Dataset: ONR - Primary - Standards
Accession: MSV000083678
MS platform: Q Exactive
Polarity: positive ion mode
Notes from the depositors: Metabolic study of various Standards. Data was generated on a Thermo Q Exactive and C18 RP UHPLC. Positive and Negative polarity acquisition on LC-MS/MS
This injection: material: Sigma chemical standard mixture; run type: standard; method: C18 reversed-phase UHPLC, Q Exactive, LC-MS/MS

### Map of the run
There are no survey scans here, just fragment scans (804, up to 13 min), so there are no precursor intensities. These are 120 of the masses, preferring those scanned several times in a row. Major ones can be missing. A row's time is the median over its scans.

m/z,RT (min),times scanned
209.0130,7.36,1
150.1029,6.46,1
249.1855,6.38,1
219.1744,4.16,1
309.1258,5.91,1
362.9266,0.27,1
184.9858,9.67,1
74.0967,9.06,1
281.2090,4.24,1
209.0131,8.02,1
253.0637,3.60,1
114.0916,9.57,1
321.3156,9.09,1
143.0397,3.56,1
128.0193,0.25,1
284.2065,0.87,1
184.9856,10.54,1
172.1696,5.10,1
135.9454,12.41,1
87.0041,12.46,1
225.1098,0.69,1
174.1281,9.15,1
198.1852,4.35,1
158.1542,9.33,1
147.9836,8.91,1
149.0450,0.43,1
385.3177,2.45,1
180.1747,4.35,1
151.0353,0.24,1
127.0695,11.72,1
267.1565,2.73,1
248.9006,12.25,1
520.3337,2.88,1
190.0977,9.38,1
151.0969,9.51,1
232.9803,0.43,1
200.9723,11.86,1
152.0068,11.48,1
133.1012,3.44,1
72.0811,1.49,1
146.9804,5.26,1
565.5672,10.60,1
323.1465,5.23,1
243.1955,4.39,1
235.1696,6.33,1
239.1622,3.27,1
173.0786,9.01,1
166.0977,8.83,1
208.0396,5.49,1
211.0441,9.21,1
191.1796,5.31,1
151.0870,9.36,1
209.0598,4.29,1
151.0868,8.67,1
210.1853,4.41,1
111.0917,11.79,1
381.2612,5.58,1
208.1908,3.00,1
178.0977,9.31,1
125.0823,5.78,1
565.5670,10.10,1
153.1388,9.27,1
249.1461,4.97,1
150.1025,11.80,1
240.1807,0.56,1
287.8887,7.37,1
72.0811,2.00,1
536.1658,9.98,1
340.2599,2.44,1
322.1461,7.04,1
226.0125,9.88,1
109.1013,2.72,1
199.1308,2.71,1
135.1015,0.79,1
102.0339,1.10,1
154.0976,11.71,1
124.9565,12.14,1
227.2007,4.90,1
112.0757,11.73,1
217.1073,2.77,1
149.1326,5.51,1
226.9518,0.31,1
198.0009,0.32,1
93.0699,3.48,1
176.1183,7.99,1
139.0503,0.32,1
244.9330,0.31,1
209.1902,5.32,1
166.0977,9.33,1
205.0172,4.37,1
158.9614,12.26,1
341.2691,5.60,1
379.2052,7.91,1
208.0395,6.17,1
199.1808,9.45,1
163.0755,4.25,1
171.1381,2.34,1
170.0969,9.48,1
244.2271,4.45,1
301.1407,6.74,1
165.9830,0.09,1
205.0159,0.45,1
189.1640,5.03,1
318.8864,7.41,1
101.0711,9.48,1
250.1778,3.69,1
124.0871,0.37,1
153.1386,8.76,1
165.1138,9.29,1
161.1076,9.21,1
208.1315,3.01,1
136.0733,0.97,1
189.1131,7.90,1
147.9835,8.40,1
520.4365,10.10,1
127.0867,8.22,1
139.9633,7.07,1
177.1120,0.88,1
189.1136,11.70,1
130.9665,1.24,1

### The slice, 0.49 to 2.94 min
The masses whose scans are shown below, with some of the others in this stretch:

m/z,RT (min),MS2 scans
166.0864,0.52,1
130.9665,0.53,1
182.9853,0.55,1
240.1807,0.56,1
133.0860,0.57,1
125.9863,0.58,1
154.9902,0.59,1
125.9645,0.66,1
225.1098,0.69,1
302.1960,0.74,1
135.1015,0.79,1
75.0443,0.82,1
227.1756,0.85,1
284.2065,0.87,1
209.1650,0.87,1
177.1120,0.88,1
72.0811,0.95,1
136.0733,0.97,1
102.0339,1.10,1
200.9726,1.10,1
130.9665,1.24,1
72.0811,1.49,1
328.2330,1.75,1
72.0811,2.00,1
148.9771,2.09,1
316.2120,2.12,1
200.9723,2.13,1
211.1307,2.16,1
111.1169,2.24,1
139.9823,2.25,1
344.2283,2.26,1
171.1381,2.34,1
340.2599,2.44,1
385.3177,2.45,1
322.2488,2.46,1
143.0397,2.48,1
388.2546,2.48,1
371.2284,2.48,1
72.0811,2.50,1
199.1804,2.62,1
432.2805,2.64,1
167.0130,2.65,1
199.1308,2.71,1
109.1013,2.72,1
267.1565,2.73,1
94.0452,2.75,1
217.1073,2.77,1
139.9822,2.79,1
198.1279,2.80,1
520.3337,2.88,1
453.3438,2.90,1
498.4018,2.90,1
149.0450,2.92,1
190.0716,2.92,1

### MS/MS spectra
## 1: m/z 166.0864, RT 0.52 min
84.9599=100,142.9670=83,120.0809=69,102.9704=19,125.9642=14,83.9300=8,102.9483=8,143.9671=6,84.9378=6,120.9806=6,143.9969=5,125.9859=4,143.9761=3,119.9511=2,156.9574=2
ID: Composition C9H12NO2+; not identified further. Some main peaks are unassigned, so the spectrum may be mixed.

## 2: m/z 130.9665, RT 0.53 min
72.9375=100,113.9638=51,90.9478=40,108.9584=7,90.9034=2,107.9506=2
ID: Likely inorganic or metal-containing ion. Confidence 0.80.

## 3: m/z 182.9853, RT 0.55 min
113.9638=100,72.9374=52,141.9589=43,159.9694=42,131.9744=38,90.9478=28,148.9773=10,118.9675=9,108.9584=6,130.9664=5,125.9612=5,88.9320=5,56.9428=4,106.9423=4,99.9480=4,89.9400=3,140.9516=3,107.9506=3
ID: Likely inorganic or metal-containing ion. Confidence 0.80.

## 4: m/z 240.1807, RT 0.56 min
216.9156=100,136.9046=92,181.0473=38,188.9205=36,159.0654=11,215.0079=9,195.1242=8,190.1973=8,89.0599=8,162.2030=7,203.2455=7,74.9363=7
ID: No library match. Formula: undetermined.

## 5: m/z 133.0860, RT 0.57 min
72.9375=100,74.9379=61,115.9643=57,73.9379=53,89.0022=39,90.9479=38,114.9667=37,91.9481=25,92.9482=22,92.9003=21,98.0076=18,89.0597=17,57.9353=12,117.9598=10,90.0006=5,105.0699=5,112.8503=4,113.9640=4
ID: Likely formula C6H12O3 ([M+H]+, ion C6H13O3+). Some main peaks are unassigned, so the spectrum may be mixed.

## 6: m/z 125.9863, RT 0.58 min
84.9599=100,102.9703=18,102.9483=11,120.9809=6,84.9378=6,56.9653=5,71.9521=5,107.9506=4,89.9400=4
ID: Likely inorganic or metal-containing ion. Confidence 0.80.

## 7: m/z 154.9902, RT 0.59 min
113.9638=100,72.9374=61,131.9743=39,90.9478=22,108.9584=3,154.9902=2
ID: Likely inorganic or metal-containing ion. Confidence 0.80.

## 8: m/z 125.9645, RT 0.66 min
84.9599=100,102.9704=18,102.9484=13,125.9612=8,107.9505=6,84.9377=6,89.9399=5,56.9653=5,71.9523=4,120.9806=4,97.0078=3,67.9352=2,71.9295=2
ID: Likely inorganic or metal-containing ion. Confidence 0.80.

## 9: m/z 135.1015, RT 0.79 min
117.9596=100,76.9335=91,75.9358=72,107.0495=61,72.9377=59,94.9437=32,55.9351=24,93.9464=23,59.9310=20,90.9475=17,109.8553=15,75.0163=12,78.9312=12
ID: Best ion formula, uncertain: C6H15O3+. This spectrum alone may not be enough to confirm it. Some main peaks are unassigned, so the spectrum may be mixed.

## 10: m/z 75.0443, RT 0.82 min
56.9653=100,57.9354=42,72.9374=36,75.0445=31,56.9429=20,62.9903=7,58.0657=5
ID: Likely inorganic or metal-containing ion. Confidence 0.80.

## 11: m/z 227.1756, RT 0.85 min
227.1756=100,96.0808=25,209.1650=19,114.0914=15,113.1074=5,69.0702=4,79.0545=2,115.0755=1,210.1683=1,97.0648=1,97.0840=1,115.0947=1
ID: Composition C12H23N2O2+; not identified further. Confidence 0.99.
Annotated peaks:
227.1756 C12H23N2O2+ (precursor)
209.1650 C12H21N2O+ (loss of H2O)
115.0755 C6H11O2+
114.0914 C6H12NO+
113.1074 C6H13N2+
97.0648 C6H9O+
96.0808 C6H10N+
79.0545 C6H7+
69.0702 C5H9+

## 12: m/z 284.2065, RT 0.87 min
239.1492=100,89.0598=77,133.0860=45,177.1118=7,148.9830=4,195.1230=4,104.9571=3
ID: [M+NH4]+ of C12H26O6; best candidate, uncertain: 3,6,9,12,15-Pentaoxaheptadecan-1-ol, CCOCCOCCOCCOCCOCCO. Confidence 0.54. Class: Organooxygen compounds.
Annotated peaks:
239.1492 C10H23O6+ (loss of C2H7N)
133.0860 C6H13O3+
89.0598 C4H9O2+
Possible structures for C12H26O6 [M+NH4]+ (probability):
3,6,9,12,15-Pentaoxaheptadecan-1-ol, CCOCCOCCOCCOCCOCCO 0.54
not listed 0.46

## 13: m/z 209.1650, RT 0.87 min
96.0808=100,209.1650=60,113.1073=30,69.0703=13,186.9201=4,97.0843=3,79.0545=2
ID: Composition C12H21N2O+; not identified further. Confidence 0.99.
Annotated peaks:
209.1650 C12H21N2O+ (precursor)
113.1073 C6H13N2+ (loss of C6H8O)
96.0808 C6H10N+
69.0703 C5H9+

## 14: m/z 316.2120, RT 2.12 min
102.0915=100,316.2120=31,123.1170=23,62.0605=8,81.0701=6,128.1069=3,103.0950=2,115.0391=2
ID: Likely formula C16H29NO5 ([M+H]+, ion C16H30NO5+). Confidence 0.90.
Annotated peaks:
316.2120 C16H30NO5+ (precursor)
123.1170 C9H15+
102.0915 C5H12NO+
81.0701 C6H9+
62.0605 C2H8NO+
Possible structures for C16H29NO5 [M+H]+ (probability):
COC(=O)CCC(=O)OCCN1C(C)(C)CC(O)CC1(C)C 0.11
CC1(C)CC(OC(=O)CCCC(=O)O)CC(C)(C)N1CCO (in silico) 0.03
COC(=O)CCC(=O)OC1CC(C)(C)N(CCO)C(C)(C)C1 (in silico) 0.03
not listed 0.83

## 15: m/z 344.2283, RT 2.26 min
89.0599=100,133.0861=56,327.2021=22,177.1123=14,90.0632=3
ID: Best structure, with high confidence: heptaethylene glycol, OCCOCCOCCOCCOCCOCCOCCO (C14H30O8, [M+NH4]+). Confidence 0.96.
Annotated peaks:
327.2021 C14H31O8+ (loss of NH3)
177.1123 C8H17O4+ (piece *CCOCCOCCOCCO)
133.0861 C6H13O3+ (piece *CCOCCOCCO)
89.0599 C4H9O2+ (piece *CCOCCO)
Possible structures for C14H30O8 [M+NH4]+ (probability):
heptaethylene glycol, OCCOCCOCCOCCOCCOCCOCCO 0.96
not listed 0.04

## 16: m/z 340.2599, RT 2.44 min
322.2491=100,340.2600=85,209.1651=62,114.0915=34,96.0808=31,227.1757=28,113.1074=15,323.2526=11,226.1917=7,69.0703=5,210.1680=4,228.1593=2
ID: Composition C18H34N3O3+; not identified further. Confidence 0.99. Class: Lactams.
Annotated peaks:
340.2600 C18H34N3O3+ (precursor)
322.2491 C18H32N3O2+ (loss of H2O)
227.1757 C12H23N2O2+
226.1917 C12H24N3O+
209.1651 C12H21N2O+
114.0915 C6H12NO+
113.1074 C6H13N2+
96.0808 C6H10N+
69.0703 C5H9+

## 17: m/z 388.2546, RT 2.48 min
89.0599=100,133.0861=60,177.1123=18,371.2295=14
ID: Best structure, with high confidence: Octaethylene glycol, OCCOCCOCCOCCOCCOCCOCCOCCO (C16H34O9, [M+NH4]+). Confidence 0.90.
Annotated peaks:
177.1123 C8H17O4+ (piece *CCOCCOCCOCCO)
133.0861 C6H13O3+ (piece *CCOCCOCCO)
89.0599 C4H9O2+ (piece *CCOCCO)
Possible structures for C16H34O9 [M+NH4]+ (probability):
Octaethylene glycol, OCCOCCOCCOCCOCCOCCOCCOCCO 0.90
not listed 0.10

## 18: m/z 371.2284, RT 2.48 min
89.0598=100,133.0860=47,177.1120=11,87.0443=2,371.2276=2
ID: Elutes with scan 17, and the two masses fit one molecule, C16H34O9, as [M+NH4]+ there and [M+H]+ here. Best structure, with high confidence: Octaethylene glycol, OCCOCCOCCOCCOCCOCCOCCOCCO (C16H34O9, [M+H]+). Confidence 0.92.
Annotated peaks:
371.2276 C16H35O9+ (precursor)
177.1120 C8H17O4+ (piece *CCOCCOCCOCCO)
133.0860 C6H13O3+ (piece *CCOCCOCCO)
89.0598 C4H9O2+ (piece *CCOCCO)
Possible structures for C16H34O9 [M+H]+ (probability):
Octaethylene glycol, OCCOCCOCCOCCOCCOCCOCCOCCO 0.92
not listed 0.08

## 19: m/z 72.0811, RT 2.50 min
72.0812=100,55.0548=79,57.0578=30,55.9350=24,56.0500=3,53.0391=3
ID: Likely formula C4H9N ([M+H]+, ion C4H10N+). Confidence 0.90.
Annotated peaks:
72.0812 C4H10N+ (precursor)
55.0548 C4H7+ (loss of NH3)
Possible structures (probability):
Pyrrolidine, C1CCNC1 as [M+H]+ 0.38
1-amino-2-methylpropan-2-ol, CC(C)(O)CN as [M+H-H2O]+ 0.05
not listed 0.57

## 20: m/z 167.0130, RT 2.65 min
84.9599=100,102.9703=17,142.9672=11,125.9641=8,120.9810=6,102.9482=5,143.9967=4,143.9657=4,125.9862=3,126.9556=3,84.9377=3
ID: Likely inorganic or metal-containing ion. Confidence 0.80.

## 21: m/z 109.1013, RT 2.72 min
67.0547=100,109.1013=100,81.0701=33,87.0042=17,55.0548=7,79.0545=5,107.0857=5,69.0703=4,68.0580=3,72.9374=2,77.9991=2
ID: Composition C8H13+; not identified further. Confidence 1.00.
Annotated peaks:
109.1013 C8H13+ (precursor)
81.0701 C6H9+ (loss of C2H4)
79.0545 C6H7+ (loss of C2H6)
69.0703 C5H9+ (loss of C3H4)
67.0547 C5H7+ (loss of C3H6)
55.0548 C4H7+ (loss of C4H6)

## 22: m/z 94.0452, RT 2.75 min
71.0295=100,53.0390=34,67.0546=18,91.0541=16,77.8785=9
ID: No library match. Formula: undetermined.

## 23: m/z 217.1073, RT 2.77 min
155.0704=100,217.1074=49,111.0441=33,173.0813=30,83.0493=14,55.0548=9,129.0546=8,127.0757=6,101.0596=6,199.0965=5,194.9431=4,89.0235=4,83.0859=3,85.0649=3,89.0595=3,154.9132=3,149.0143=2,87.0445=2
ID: Composition C10H17O5+; not identified further. Confidence 0.99.
Annotated peaks:
217.1074 C10H17O5+ (precursor)
199.0965 C10H15O4+ (loss of H2O)
173.0813 C8H13O4+ (loss of C2H4O)
155.0704 C8H11O3+ (loss of C2H6O2)
129.0546 C6H9O3+ (loss of C4H8O2)
127.0757 C7H11O2+ (loss of C3H6O3)
111.0441 C6H7O2+
101.0596 C5H9O2+
89.0235 C3H5O3+
83.0493 C5H7O+
55.0548 C4H7+

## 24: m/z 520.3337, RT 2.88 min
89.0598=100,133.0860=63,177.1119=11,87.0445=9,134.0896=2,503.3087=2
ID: C22H46O12, seen as [M+NH4]+. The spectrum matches undecaethylene glycol, O(CCO)CCOCCOCCOCCOCCOCCOCCOCCOCCOCCO (MSI level 2).
Annotated peaks:
503.3087 C22H47O12+ (loss of NH3)
177.1119 C8H17O4+ (piece *CCOCCOCCOCCO)
133.0860 C6H13O3+ (piece *CCOCCOCCO)
89.0598 C4H9O2+ (piece *CCOCCO)
87.0445 C4H7O2+

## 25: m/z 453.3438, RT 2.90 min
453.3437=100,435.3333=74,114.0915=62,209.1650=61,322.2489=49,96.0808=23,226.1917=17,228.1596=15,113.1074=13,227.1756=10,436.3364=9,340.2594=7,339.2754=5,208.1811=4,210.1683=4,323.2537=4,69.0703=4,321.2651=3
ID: Composition C24H45N4O4+; not identified further. Confidence 0.99.
Annotated peaks:
453.3437 C24H45N4O4+ (precursor)
435.3333 C24H43N4O3+ (loss of H2O)
340.2594 C18H34N3O3+
339.2754 C18H35N4O2+
322.2489 C18H32N3O2+
228.1596 C12H22NO3+
227.1756 C12H23N2O2+
226.1917 C12H24N3O+
209.1650 C12H21N2O+
208.1811 C12H22N3+
114.0915 C6H12NO+
113.1074 C6H13N2+
96.0808 C6H10N+
69.0703 C5H9+

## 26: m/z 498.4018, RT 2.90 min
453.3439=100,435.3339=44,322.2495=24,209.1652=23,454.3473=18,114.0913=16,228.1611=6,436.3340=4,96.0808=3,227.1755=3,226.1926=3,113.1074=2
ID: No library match. Formula: undetermined. Mass differences fit C2H7N to 453.3439.

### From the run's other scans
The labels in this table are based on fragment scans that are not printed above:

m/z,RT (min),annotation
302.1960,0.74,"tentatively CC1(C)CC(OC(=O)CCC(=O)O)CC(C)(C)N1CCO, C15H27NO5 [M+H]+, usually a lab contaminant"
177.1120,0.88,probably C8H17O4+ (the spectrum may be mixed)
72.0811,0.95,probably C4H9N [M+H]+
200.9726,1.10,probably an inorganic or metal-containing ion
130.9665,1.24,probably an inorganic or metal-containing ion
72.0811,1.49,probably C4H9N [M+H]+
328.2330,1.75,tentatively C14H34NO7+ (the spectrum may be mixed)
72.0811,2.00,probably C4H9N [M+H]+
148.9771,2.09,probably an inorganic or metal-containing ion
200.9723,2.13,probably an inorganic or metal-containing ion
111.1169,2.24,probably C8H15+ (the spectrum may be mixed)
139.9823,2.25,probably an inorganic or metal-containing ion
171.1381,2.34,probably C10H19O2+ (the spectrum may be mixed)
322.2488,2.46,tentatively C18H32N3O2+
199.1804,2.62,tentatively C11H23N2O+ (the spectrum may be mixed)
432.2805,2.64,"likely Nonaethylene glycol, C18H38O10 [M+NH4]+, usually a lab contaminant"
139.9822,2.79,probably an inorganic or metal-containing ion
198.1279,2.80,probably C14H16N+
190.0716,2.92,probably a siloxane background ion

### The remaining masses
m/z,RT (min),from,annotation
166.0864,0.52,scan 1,probably C9H12NO2+ (the spectrum may be mixed)
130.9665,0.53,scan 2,probably an inorganic or metal-containing ion
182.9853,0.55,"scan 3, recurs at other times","probably an inorganic or metal-containing ion (perhaps background, or a peak's tail)"
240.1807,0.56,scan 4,not assigned
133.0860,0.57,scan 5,probably C6H12O3 [M+H]+ (the spectrum may be mixed)
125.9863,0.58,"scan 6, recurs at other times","probably an inorganic or metal-containing ion (perhaps background, or a peak's tail)"
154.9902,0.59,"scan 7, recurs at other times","probably an inorganic or metal-containing ion (perhaps background, or a peak's tail)"
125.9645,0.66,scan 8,probably an inorganic or metal-containing ion
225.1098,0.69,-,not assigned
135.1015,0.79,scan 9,tentatively C6H15O3+ (the spectrum may be mixed)
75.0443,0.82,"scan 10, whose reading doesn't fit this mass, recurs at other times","not assigned (perhaps background, or a peak's tail)"
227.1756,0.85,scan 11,C12H23N2O2+
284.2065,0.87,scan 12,"tentatively 3,6,9,12,15-Pentaoxaheptadecan-1-ol, C12H26O6 [M+NH4]+, usually a lab contaminant"
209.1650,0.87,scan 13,C12H21N2O+
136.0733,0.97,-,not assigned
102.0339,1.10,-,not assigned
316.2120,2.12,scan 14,probably C16H29NO5 [M+H]+
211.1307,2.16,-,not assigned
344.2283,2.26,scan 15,"heptaethylene glycol, C14H30O8 [M+NH4]+, usually a lab contaminant"
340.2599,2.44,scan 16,C18H34N3O3+
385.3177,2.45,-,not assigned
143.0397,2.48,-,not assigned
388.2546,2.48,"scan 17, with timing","probably [M+NH4]+ of the molecule that gives 371.2284 (Octaethylene glycol), usually a lab contaminant"
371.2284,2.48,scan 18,"Octaethylene glycol, C16H34O9 [M+H]+, usually a lab contaminant"
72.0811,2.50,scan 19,probably C4H9N [M+H]+
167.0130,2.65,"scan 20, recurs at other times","probably an inorganic or metal-containing ion (perhaps background, or a peak's tail)"
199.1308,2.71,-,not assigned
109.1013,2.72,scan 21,C8H13+
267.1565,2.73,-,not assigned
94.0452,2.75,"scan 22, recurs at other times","not assigned (perhaps background, or a peak's tail)"
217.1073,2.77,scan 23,C10H17O5+
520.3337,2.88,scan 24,"putatively undecaethylene glycol, C22H46O12 [M+NH4]+, usually a lab contaminant"
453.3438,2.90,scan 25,C24H45N4O4+
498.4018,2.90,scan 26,not assigned
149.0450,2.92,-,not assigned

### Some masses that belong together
- At 2.48 min, 2 masses probably come from one molecule, Octaethylene glycol (C16H34O9), usually a lab contaminant: 371.2284 [M+H]+ and 388.2546 [M+NH4]+.